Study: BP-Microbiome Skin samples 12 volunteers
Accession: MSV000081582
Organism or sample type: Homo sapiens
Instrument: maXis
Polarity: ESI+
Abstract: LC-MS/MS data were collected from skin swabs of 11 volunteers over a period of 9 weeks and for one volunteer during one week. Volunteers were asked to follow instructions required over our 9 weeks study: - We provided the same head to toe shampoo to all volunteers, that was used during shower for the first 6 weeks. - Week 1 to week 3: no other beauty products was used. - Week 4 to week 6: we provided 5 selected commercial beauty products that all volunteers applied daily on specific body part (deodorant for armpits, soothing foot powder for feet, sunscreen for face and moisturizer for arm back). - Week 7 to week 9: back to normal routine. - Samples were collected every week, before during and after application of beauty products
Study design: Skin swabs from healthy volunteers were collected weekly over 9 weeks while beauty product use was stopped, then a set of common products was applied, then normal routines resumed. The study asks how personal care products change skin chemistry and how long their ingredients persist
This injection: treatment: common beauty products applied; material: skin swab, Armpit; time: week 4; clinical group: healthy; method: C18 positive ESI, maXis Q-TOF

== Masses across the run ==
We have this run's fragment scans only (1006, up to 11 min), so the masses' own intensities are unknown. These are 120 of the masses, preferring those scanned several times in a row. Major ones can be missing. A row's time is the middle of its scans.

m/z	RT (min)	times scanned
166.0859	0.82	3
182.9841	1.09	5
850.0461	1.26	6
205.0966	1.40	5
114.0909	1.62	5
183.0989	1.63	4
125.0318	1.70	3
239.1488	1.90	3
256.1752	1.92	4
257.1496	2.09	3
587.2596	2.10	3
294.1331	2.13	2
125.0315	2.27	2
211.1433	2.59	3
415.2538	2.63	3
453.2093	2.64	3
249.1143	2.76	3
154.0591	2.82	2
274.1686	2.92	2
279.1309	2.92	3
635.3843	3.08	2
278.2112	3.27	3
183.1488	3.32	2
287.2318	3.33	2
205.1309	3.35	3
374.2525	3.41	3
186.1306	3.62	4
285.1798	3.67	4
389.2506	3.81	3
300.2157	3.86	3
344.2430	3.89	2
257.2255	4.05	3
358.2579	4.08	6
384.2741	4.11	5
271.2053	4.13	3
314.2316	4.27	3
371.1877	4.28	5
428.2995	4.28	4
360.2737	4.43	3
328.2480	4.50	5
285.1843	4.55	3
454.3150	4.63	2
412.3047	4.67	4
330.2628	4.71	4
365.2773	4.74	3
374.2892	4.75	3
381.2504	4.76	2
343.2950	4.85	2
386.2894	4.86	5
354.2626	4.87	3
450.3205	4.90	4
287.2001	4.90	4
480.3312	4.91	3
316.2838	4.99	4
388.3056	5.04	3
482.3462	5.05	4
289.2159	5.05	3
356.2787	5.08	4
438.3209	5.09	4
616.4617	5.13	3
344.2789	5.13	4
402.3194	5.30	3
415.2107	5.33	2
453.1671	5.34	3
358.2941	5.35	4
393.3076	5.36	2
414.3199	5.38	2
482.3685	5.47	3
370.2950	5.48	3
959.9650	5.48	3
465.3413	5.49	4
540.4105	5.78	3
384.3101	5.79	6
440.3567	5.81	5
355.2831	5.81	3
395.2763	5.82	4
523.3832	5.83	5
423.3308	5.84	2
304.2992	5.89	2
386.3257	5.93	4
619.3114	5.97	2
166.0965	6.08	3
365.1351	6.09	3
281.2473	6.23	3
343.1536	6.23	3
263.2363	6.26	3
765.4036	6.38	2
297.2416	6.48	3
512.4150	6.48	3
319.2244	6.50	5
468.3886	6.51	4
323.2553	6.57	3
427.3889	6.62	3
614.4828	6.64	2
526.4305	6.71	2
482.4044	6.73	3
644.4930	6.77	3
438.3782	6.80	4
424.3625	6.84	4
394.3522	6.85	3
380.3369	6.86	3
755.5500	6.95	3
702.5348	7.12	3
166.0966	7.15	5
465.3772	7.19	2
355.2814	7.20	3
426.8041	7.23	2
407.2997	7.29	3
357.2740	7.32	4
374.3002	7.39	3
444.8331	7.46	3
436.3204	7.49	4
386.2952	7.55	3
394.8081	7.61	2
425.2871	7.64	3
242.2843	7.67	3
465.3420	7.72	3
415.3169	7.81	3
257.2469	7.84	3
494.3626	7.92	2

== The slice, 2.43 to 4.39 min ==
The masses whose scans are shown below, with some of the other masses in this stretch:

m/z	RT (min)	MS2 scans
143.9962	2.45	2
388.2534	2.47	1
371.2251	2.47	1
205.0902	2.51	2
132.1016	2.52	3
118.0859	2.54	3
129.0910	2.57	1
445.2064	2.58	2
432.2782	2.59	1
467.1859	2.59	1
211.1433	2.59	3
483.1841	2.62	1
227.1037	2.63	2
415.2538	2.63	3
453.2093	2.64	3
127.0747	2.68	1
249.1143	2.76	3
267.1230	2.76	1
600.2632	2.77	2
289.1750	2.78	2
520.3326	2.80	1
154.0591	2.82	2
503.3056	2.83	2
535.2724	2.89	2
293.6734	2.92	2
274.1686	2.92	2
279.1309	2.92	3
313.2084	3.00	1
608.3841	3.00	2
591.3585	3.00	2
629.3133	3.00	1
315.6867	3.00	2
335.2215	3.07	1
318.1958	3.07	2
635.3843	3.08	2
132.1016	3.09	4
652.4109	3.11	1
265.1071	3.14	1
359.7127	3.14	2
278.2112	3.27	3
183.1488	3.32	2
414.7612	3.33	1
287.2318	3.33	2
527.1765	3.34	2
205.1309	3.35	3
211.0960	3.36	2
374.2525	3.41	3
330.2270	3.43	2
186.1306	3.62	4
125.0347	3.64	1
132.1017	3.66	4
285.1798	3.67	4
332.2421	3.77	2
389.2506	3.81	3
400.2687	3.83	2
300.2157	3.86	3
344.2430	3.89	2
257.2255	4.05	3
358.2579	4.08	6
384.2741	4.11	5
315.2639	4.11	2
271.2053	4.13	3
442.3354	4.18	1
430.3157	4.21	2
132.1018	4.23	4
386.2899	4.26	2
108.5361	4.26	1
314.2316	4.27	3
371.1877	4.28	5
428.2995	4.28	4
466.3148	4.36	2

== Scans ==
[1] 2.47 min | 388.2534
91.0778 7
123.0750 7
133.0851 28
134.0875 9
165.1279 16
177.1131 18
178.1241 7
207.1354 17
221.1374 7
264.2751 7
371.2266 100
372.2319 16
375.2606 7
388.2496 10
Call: [M+NH4]+ of C16H34O9, probably Octaethylene glycol, OCCOCCOCCOCCOCCOCCOCCOCCO. A better scan would help confirm this. Estimated probability 0.78.
Peaks:
- 133.0851 = C6H13O3+ (piece *CCOCCOCCO)
- 165.1279 = C11H17O+
- 177.1131 = C8H17O4+ (piece *CCOCCOCCOCCO)
- 178.1241 = C11H16NO+
- 371.2266 = C16H35O9+
- 388.2496 = C16H38NO9+ (precursor)
Chance of each structure for C16H34O9 [M+NH4]+:
- Octaethylene glycol, OCCOCCOCCOCCOCCOCCOCCOCCO (78%)
- other (22%)

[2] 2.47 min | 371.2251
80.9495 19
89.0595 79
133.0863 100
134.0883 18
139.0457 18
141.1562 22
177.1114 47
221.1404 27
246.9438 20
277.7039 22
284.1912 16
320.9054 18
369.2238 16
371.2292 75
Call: Comes out with scan 1, and the two masses fit one molecule, C16H34O9, as [M+NH4]+ there and [M+H]+ here. Going by this scan only: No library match. Formula: undetermined. By mass alone: 89.0595 C4H9O2+.

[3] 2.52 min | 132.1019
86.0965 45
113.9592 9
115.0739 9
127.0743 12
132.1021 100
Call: Ion C6H14NO2+, likely [M+H]+ of C6H13NO2; structure open. Estimated probability 0.96.
Peaks:
- 86.0965 = C5H12N+
- 115.0739 = C6H11O2+
- 132.1021 = C6H14NO2+ (precursor)
Chance of each structure for C6H13NO2 [M+H]+:
- Leucine, CC(C)CC(N)C(=O)O (30%)
- Isoleucine, CCC(C)C(N)C(=O)O (5%)
- (2-amino-3-methylbutan-2-yl) formate, CC(C)C(C)(N)OC=O (4%)
- other (61%)

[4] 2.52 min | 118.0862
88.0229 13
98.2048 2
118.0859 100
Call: Tentative composition C5H12NO2+. A better scan would help confirm this.

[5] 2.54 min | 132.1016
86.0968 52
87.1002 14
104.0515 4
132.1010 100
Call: Ion C6H14NO2+, likely [M+H]+ of C6H13NO2; structure open. Estimated probability 0.86. Class: Carboxylic acids and derivatives.
Peaks:
- 86.0968 = C5H12N+
- 132.1010 = C6H14NO2+ (precursor)

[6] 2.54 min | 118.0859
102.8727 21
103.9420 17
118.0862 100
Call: The ion is C5H12NO2+. A better scan would help confirm this.

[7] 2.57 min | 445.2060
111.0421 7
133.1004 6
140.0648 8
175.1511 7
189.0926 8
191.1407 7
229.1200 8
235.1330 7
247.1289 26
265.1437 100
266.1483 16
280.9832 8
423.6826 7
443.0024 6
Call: Ion C21H33O10+, likely [M+H]+ of C21H32O10; structure open. Estimated probability 0.82.
Peaks:
- 133.1004 = C10H13+
- 229.1200 = C15H17O2+
- 235.1330 = C14H19O3+
- 265.1437 = C15H21O4+
Chance of each structure for C21H32O10 [M+H]+:
- dihydrophaseic acid 4-O-glucoside, CC(C=CC1(O)C2(C)COC1(C)CC(OC1OC(CO)C(O)C(O)C1O)C2)=CC(=O)O (43%)
- other (57%)

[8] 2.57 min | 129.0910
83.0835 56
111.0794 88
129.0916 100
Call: Ion C7H13O2+, likely [M+H]+ of C7H12O2; structure open. Estimated probability 0.91. Class: Lactones.
Peaks:
- 111.0794 = C7H11O+
- 129.0916 = C7H13O2+ (precursor)
Chance of each structure for C7H12O2 [M+H]+:
- 5-propyloxolan-2-one, CCCC1CCC(=O)O1 (17%)
- CC1CCC(=O)OC1C (6%)
- 3-Methyl-2-hexenoic acid, CCCC(C)=CC(=O)O (3%)
- other (74%)

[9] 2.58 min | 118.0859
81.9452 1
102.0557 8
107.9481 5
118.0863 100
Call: The ion is C5H12NO2+. Estimated probability 1.00.
Peaks:
- 102.0557 = C4H8NO2+
- 118.0863 = C5H12NO2+ (precursor)

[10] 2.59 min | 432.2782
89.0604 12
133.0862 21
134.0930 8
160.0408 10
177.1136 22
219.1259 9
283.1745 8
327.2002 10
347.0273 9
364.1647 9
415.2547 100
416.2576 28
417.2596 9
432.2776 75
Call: [M+NH4]+ of C18H38O10, probably Nonaethylene glycol, OCCOCCOCCOCCOCCOCCOCCOCCOCCO. Estimated probability 0.82. Class: Organooxygen compounds.
Peaks:
- 89.0604 = C4H9O2+ (piece *CCOCCO)
- 133.0862 = C6H13O3+ (piece *CCOCCOCCO)
- 177.1136 = C8H17O4+ (piece *CCOCCOCCOCCO)
- 283.1745 = C12H27O7+ (piece *OCCOCCOCCOCCOCCOCCO)
- 327.2002 = C14H31O8+ (piece *OCCOCCOCCOCCOCCOCCOCCO)
- 415.2547 = C18H39O10+
- 432.2776 = C18H42NO10+ (precursor)
Chance of each structure for C18H38O10 [M+NH4]+:
- Nonaethylene glycol, OCCOCCOCCOCCOCCOCCOCCOCCOCCO (82%)
- other (18%)

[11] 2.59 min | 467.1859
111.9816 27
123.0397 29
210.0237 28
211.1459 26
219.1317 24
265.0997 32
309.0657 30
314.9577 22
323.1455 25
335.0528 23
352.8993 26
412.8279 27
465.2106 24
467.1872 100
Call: Elutes with scan 7, and the two masses fit one molecule, C21H32O10, as [M+H]+ there and [M+Na]+ here. So this ion is probably C21H32NaO10+.

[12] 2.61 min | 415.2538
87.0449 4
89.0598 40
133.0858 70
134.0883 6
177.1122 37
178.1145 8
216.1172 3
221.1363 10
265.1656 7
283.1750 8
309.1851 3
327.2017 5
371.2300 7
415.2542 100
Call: Appears at about the same time as scan 10, and the two masses fit one molecule, C18H38O10, as [M+NH4]+ there and [M+H]+ here. Level 2: Nonaethylene glycol | C18H38O10 | [M+H]+ | OCCOCCOCCOCCOCCOCCOCCOCCOCCO. Belongs to Organic oxygen compounds / Organooxygen compounds.
Peaks:
- 87.0449 = C4H7O2+
- 89.0598 = C4H9O2+ (piece *CCOCCO)
- 133.0858 = C6H13O3+ (piece *CCOCCOCCO)
- 177.1122 = C8H17O4+ (piece *CCOCCOCCOCCO)
- 221.1363 = C10H21O5+ (piece *CCOCCOCCOCCOCCO)
- 265.1656 = C12H25O6+ (piece *CCOCCOCCOCCOCCOCCO)
- 283.1750 = C12H27O7+ (piece *OCCOCCOCCOCCOCCOCCO)
- 327.2017 = C14H31O8+ (piece *OCCOCCOCCOCCOCCOCCOCCO)
- 371.2300 = C16H35O9+
- 415.2542 = C18H39O10+ (precursor)

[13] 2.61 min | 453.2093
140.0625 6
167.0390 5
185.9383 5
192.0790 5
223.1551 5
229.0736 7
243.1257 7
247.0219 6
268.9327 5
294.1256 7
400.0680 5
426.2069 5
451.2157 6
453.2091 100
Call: Appears at about the same time as scan 10, and the two masses fit one molecule, C18H38O10, as [M+NH4]+ there and [M+K]+ here. That would make the ion C18H38KO10+.

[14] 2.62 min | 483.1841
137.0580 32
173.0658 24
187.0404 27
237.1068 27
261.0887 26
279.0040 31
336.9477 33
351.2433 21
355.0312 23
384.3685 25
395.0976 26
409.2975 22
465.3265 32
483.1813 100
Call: The ion is C21H32NaO11+. Another ion of the same compound would help confirm this. Some main peaks are unassigned, so the spectrum may be mixed.

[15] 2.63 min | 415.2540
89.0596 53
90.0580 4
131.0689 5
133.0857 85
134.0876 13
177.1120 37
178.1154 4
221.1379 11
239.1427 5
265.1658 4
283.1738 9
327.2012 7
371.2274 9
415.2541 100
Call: Appears at about the same time as scan 10, and together they fit one molecule, C18H38O10, as [M+NH4]+ there and [M+H]+ here. C18H38O10, seen as [M+H]+. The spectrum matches Nonaethylene glycol, OCCOCCOCCOCCOCCOCCOCCOCCOCCO (MSI level 2). (Organooxygen compounds).
Peaks:
- 89.0596 = C4H9O2+ (piece *CCOCCO)
- 131.0689 = C6H11O3+
- 133.0857 = C6H13O3+ (piece *CCOCCOCCO)
- 177.1120 = C8H17O4+ (piece *CCOCCOCCOCCO)
- 221.1379 = C10H21O5+ (piece *CCOCCOCCOCCOCCO)
- 265.1658 = C12H25O6+ (piece *CCOCCOCCOCCOCCOCCO)
- 283.1738 = C12H27O7+ (piece *OCCOCCOCCOCCOCCOCCO)
- 327.2012 = C14H31O8+ (piece *OCCOCCOCCOCCOCCOCCOCCO)
- 371.2274 = C16H35O9+
- 415.2541 = C18H39O10+ (precursor)

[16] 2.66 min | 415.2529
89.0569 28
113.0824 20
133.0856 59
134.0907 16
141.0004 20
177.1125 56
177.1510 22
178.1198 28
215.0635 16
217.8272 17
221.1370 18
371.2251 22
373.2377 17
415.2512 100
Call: Appears at about the same time as scan 10, and the two masses fit one molecule, C18H38O10, as [M+NH4]+ there and [M+H]+ here. [M+H]+ of C18H38O10, probably Nonaethylene glycol, OCCOCCOCCOCCOCCOCCOCCOCCOCCO.

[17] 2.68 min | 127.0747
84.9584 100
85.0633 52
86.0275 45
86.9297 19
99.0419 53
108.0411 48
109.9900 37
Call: The ion is C7H11O2+. A better scan would help confirm this. Some main peaks are unassigned, so the spectrum may be mixed.

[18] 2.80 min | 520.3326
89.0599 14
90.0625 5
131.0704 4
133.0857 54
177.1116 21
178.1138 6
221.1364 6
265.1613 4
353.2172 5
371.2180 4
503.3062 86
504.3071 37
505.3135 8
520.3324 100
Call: [M+NH4]+ of C22H46O12, probably undecaethylene glycol, OCCOCCOCCOCCOCCOCCOCCOCCOCCOCCOCCO. Estimated probability 0.84. Class: Organooxygen compounds.
Peaks:
- 89.0599 = C4H9O2+ (piece *CCOCCO)
- 131.0704 = C6H11O3+
- 133.0857 = C6H13O3+ (piece *CCOCCOCCO)
- 177.1116 = C8H17O4+ (piece *CCOCCOCCOCCO)
- 221.1364 = C10H21O5+ (piece *CCOCCOCCOCCOCCO)
- 503.3062 = C22H47O12+
- 520.3324 = C22H50NO12+ (precursor)
Chance of each structure for C22H46O12 [M+NH4]+:
- undecaethylene glycol, OCCOCCOCCOCCOCCOCCOCCOCCOCCOCCOCCO (84%)
- other (16%)

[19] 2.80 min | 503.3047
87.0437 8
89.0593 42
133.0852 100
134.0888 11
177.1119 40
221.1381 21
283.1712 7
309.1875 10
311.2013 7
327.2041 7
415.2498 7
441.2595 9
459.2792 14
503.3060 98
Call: Appears at about the same time as scan 18, and the two masses fit one molecule, C22H46O12, as [M+NH4]+ there and [M+H]+ here. [M+H]+ of C22H46O12. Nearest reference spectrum undecaethylene glycol, OCCOCCOCCOCCOCCOCCOCCOCCOCCOCCOCCO; the fit is partial, so an isomer is as likely. Class: Organooxygen compounds.
Peaks:
- 87.0437 = C4H7O2+
- 89.0593 = C4H9O2+
- 133.0852 = C6H13O3+
- 177.1119 = C8H17O4+
- 221.1381 = C10H21O5+
- 503.3060 = C22H47O12+ (precursor)

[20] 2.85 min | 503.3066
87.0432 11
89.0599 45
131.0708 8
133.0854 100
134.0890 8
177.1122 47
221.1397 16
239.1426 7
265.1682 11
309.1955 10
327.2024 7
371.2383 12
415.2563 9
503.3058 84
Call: Appears at about the same time as scan 18, and together they fit one molecule, C22H46O12, as [M+NH4]+ there and [M+H]+ here. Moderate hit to undecaethylene glycol, C(COCCOCCOCCOCCOCCO)OCCOCCOCCOCCOCCO; C22H46O12 as [M+H]+. The formula is firmer than the structure. Class: Organic oxygen compounds / Organooxygen compounds.
Peaks:
- 87.0432 = C4H7O2+
- 89.0599 = C4H9O2+
- 131.0708 = C6H11O3+
- 133.0854 = C6H13O3+
- 177.1122 = C8H17O4+
- 221.1397 = C10H21O5+
- 327.2024 = C14H31O8+
- 503.3058 = C22H47O12+ (precursor)

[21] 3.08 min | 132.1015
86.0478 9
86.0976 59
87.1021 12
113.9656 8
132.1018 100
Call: Ion C6H14NO2+, likely [M+H]+ of C6H13NO2; structure open. Estimated probability 0.99. Class: Carboxylic acids and derivatives.
Peaks:
- 86.0976 = C5H12N+
- 132.1018 = C6H14NO2+ (precursor)
Chance of each structure for C6H13NO2 [M+H]+:
- Leucine, CC(C)CC(N)C(=O)O (31%)
- Isoleucine, CCC(C)C(N)C(=O)O (7%)
- other (62%)

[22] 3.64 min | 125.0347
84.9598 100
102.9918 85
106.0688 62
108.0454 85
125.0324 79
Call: Tentative composition C5H5N2O2+.

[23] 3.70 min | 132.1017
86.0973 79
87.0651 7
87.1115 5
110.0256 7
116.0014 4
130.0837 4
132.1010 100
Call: Ion C6H14NO2+, likely [M+H]+ of C6H13NO2; structure open. Estimated probability 0.98. Class: Carboxylic acids and derivatives.
Peaks:
- 86.0973 = C5H12N+
- 132.1010 = C6H14NO2+ (precursor)
Chance of each structure for C6H13NO2 [M+H]+:
- Isoleucine, CCC(C)C(N)C(=O)O (19%)
- Leucine, CC(C)CC(N)C(=O)O (5%)
- other (76%)

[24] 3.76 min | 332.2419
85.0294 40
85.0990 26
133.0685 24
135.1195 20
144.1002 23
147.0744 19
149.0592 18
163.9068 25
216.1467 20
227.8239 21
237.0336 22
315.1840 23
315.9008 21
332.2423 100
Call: CAR 10:0;O, C17H33NO5, [M+H]+; acylcarnitine by its class-specific fragments. The places of the oxygens and of any double bond are not determined.
Peaks:
- 85.0294 = C4H5O2+
- 149.0592 = C9H9O2+
- 332.2423 = C17H34NO5+ (precursor)

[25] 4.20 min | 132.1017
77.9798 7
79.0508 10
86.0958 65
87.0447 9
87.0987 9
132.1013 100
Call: Ion C6H14NO2+, likely [M+H]+ of C6H13NO2; structure open. Estimated probability 0.95. Class: Carboxylic acids and derivatives.
Peaks:
- 86.0958 = C5H12N+
- 87.0447 = C4H7O2+
- 132.1013 = C6H14NO2+ (precursor)
Chance of each structure for C6H13NO2 [M+H]+:
- Leucine, CC(C)CC(N)C(=O)O (29%)
- other (71%)

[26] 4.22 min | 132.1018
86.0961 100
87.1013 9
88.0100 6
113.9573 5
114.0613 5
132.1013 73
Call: Ion C6H14NO2+, likely [M+H]+ of C6H13NO2; structure open. Estimated probability 0.97. Class: Carboxylic acids and derivatives.
Peaks:
- 86.0961 = C5H12N+
- 132.1013 = C6H14NO2+ (precursor)
Chance of each structure for C6H13NO2 [M+H]+:
- Leucine, CC(C)CC(N)C(=O)O (30%)
- other (70%)

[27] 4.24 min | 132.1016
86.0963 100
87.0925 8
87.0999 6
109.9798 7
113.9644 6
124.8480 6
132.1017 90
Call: Ion C6H14NO2+, likely [M+H]+ of C6H13NO2; structure open. Estimated probability 0.98. Class: Carboxylic acids and derivatives.
Peaks:
- 86.0963 = C5H12N+
- 132.1017 = C6H14NO2+ (precursor)
Chance of each structure for C6H13NO2 [M+H]+:
- Leucine, CC(C)CC(N)C(=O)O (30%)
- Isoleucine, CCC(C)C(N)C(=O)O (7%)
- other (63%)

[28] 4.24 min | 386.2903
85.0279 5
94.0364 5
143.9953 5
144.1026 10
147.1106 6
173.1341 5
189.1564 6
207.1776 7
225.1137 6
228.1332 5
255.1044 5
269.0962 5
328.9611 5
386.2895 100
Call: acylcarnitine; CAR 14:1;O; C21H39NO5; [M+H]+.
Peaks:
- 85.0279 = C4H5O2+
- 144.1026 = C7H14NO2+

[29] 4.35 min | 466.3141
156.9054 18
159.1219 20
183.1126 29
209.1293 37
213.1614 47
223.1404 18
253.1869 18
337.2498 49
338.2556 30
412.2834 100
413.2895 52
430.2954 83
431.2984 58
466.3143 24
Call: The ion is C26H44NO6+. Estimated probability 0.99. Class: Steroids and steroid derivatives.
Peaks:
- 337.2498 = C24H33O+
- 338.2556 = C16H36NO6+
- 412.2834 = C26H38NO3+
- 413.2895 = C23H41O6+
- 430.2954 = C26H40NO4+
- 466.3143 = C26H44NO6+ (precursor)

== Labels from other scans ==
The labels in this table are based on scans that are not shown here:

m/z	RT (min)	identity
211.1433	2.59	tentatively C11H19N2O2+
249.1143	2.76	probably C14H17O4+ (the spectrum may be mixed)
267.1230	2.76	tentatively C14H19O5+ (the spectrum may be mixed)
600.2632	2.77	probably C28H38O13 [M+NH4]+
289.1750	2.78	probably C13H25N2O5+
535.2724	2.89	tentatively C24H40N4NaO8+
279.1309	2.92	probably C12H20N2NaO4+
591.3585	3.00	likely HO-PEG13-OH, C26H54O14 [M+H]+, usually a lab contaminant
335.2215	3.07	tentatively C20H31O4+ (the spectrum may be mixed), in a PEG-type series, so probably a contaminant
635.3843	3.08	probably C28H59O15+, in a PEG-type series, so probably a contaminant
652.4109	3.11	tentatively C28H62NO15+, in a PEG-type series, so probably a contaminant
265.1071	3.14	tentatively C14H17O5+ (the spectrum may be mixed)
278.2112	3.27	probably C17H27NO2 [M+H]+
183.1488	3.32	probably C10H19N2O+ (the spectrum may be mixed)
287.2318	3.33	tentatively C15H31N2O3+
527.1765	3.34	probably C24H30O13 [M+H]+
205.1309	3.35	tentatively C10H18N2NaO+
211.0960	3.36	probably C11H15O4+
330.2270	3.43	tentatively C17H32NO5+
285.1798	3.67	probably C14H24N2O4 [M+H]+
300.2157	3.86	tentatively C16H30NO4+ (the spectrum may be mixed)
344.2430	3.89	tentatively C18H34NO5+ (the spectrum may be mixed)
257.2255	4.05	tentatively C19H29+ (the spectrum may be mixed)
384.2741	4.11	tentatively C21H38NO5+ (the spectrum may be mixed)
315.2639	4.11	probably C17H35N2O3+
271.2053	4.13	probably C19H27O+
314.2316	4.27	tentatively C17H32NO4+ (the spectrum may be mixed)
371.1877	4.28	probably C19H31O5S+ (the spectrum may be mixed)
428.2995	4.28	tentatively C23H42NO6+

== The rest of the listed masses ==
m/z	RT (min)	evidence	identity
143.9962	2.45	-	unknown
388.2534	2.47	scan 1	likely Octaethylene glycol, C16H34O9 [M+NH4]+, usually a lab contaminant
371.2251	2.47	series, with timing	probably [M+H]+ of the molecule that gives 388.2534 (likely Octaethylene glycol), usually a lab contaminant
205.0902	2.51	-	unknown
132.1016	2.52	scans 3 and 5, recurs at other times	probably C6H13NO2 [M+H]+ (perhaps background, or a peak's tail)
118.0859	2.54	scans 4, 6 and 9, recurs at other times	tentatively C5H12NO2+ (perhaps background, or a peak's tail)
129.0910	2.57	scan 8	probably C7H12O2 [M+H]+
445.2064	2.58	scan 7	probably C21H32O10 [M+H]+
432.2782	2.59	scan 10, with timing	probably [M+NH4]+ of the molecule that gives 415.2538 (putatively Nonaethylene glycol), usually a lab contaminant
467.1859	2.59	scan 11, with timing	probably [M+Na]+ of the molecule that gives 445.2064 (C21H32O10)
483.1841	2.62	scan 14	probably C21H32NaO11+ (the spectrum may be mixed)
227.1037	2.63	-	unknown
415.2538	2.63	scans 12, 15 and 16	putatively Nonaethylene glycol, C18H38O10 [M+H]+, usually a lab contaminant
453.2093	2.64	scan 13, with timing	probably [M+K]+ of the molecule that gives 415.2538 (putatively Nonaethylene glycol), usually a lab contaminant
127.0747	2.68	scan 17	probably C7H11O2+ (the spectrum may be mixed)
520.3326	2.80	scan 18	likely undecaethylene glycol, C22H46O12 [M+NH4]+, usually a lab contaminant
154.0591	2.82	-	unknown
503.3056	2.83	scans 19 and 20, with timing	probably [M+H]+ of the molecule that gives 520.3326 (likely undecaethylene glycol), usually a lab contaminant
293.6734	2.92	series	probably an ethoxylated polymer, one of a series 44.026 Da apart in neutral mass
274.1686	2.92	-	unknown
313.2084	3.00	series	probably an ethoxylated polymer, one of a series 44.026 Da apart in neutral mass
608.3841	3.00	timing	probably [M+NH4]+ of the molecule that gives 591.3585 (likely HO-PEG13-OH), usually a lab contaminant
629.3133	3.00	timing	probably [M+K]+ of the molecule that gives 591.3585 (likely HO-PEG13-OH), usually a lab contaminant
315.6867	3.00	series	probably an ethoxylated polymer, one of a series 44.026 Da apart in neutral mass
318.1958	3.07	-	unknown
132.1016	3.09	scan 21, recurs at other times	probably C6H13NO2 [M+H]+ (perhaps background, or a peak's tail)
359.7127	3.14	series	probably an ethoxylated polymer, one of a series 44.026 Da apart in neutral mass
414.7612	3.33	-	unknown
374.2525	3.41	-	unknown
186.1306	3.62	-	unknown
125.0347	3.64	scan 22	tentatively C5H5N2O2+
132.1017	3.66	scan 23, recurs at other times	probably C6H13NO2 [M+H]+ (perhaps background, or a peak's tail)
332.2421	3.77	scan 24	CAR 10:0;O, C17H33NO5 [M+H]+
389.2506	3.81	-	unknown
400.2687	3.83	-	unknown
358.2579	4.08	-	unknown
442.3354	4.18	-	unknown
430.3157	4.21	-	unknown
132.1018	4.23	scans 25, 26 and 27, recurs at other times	probably C6H13NO2 [M+H]+ (perhaps background, or a peak's tail)
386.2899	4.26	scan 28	CAR 14:1;O, C21H39NO5 [M+H]+
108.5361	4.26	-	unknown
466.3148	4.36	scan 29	C26H44NO6+

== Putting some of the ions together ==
- At 2.47 min, 2 masses probably come from one molecule, likely Octaethylene glycol (C16H34O9), usually a lab contaminant: 388.2534 [M+NH4]+ and 371.2251 [M+H]+.
- At 2.58 min, 2 masses probably come from one molecule, C21H32O10: 445.2064 [M+H]+ and 467.1859 [M+Na]+.
- At 2.63 min, 3 masses probably come from one molecule, putatively Nonaethylene glycol (C18H38O10), usually a lab contaminant: 415.2538 [M+H]+, 432.2782 [M+NH4]+ and 453.2093 [M+K]+.
- At 2.80 min, 2 masses probably come from one molecule, likely undecaethylene glycol (C22H46O12), usually a lab contaminant: 520.3326 [M+NH4]+ and 503.3056 [M+H]+.
- At 3.00 min, 3 masses probably come from one molecule, likely HO-PEG13-OH (C26H54O14), usually a lab contaminant: 591.3585 [M+H]+, 608.3841 [M+NH4]+ and 629.3133 [M+K]+.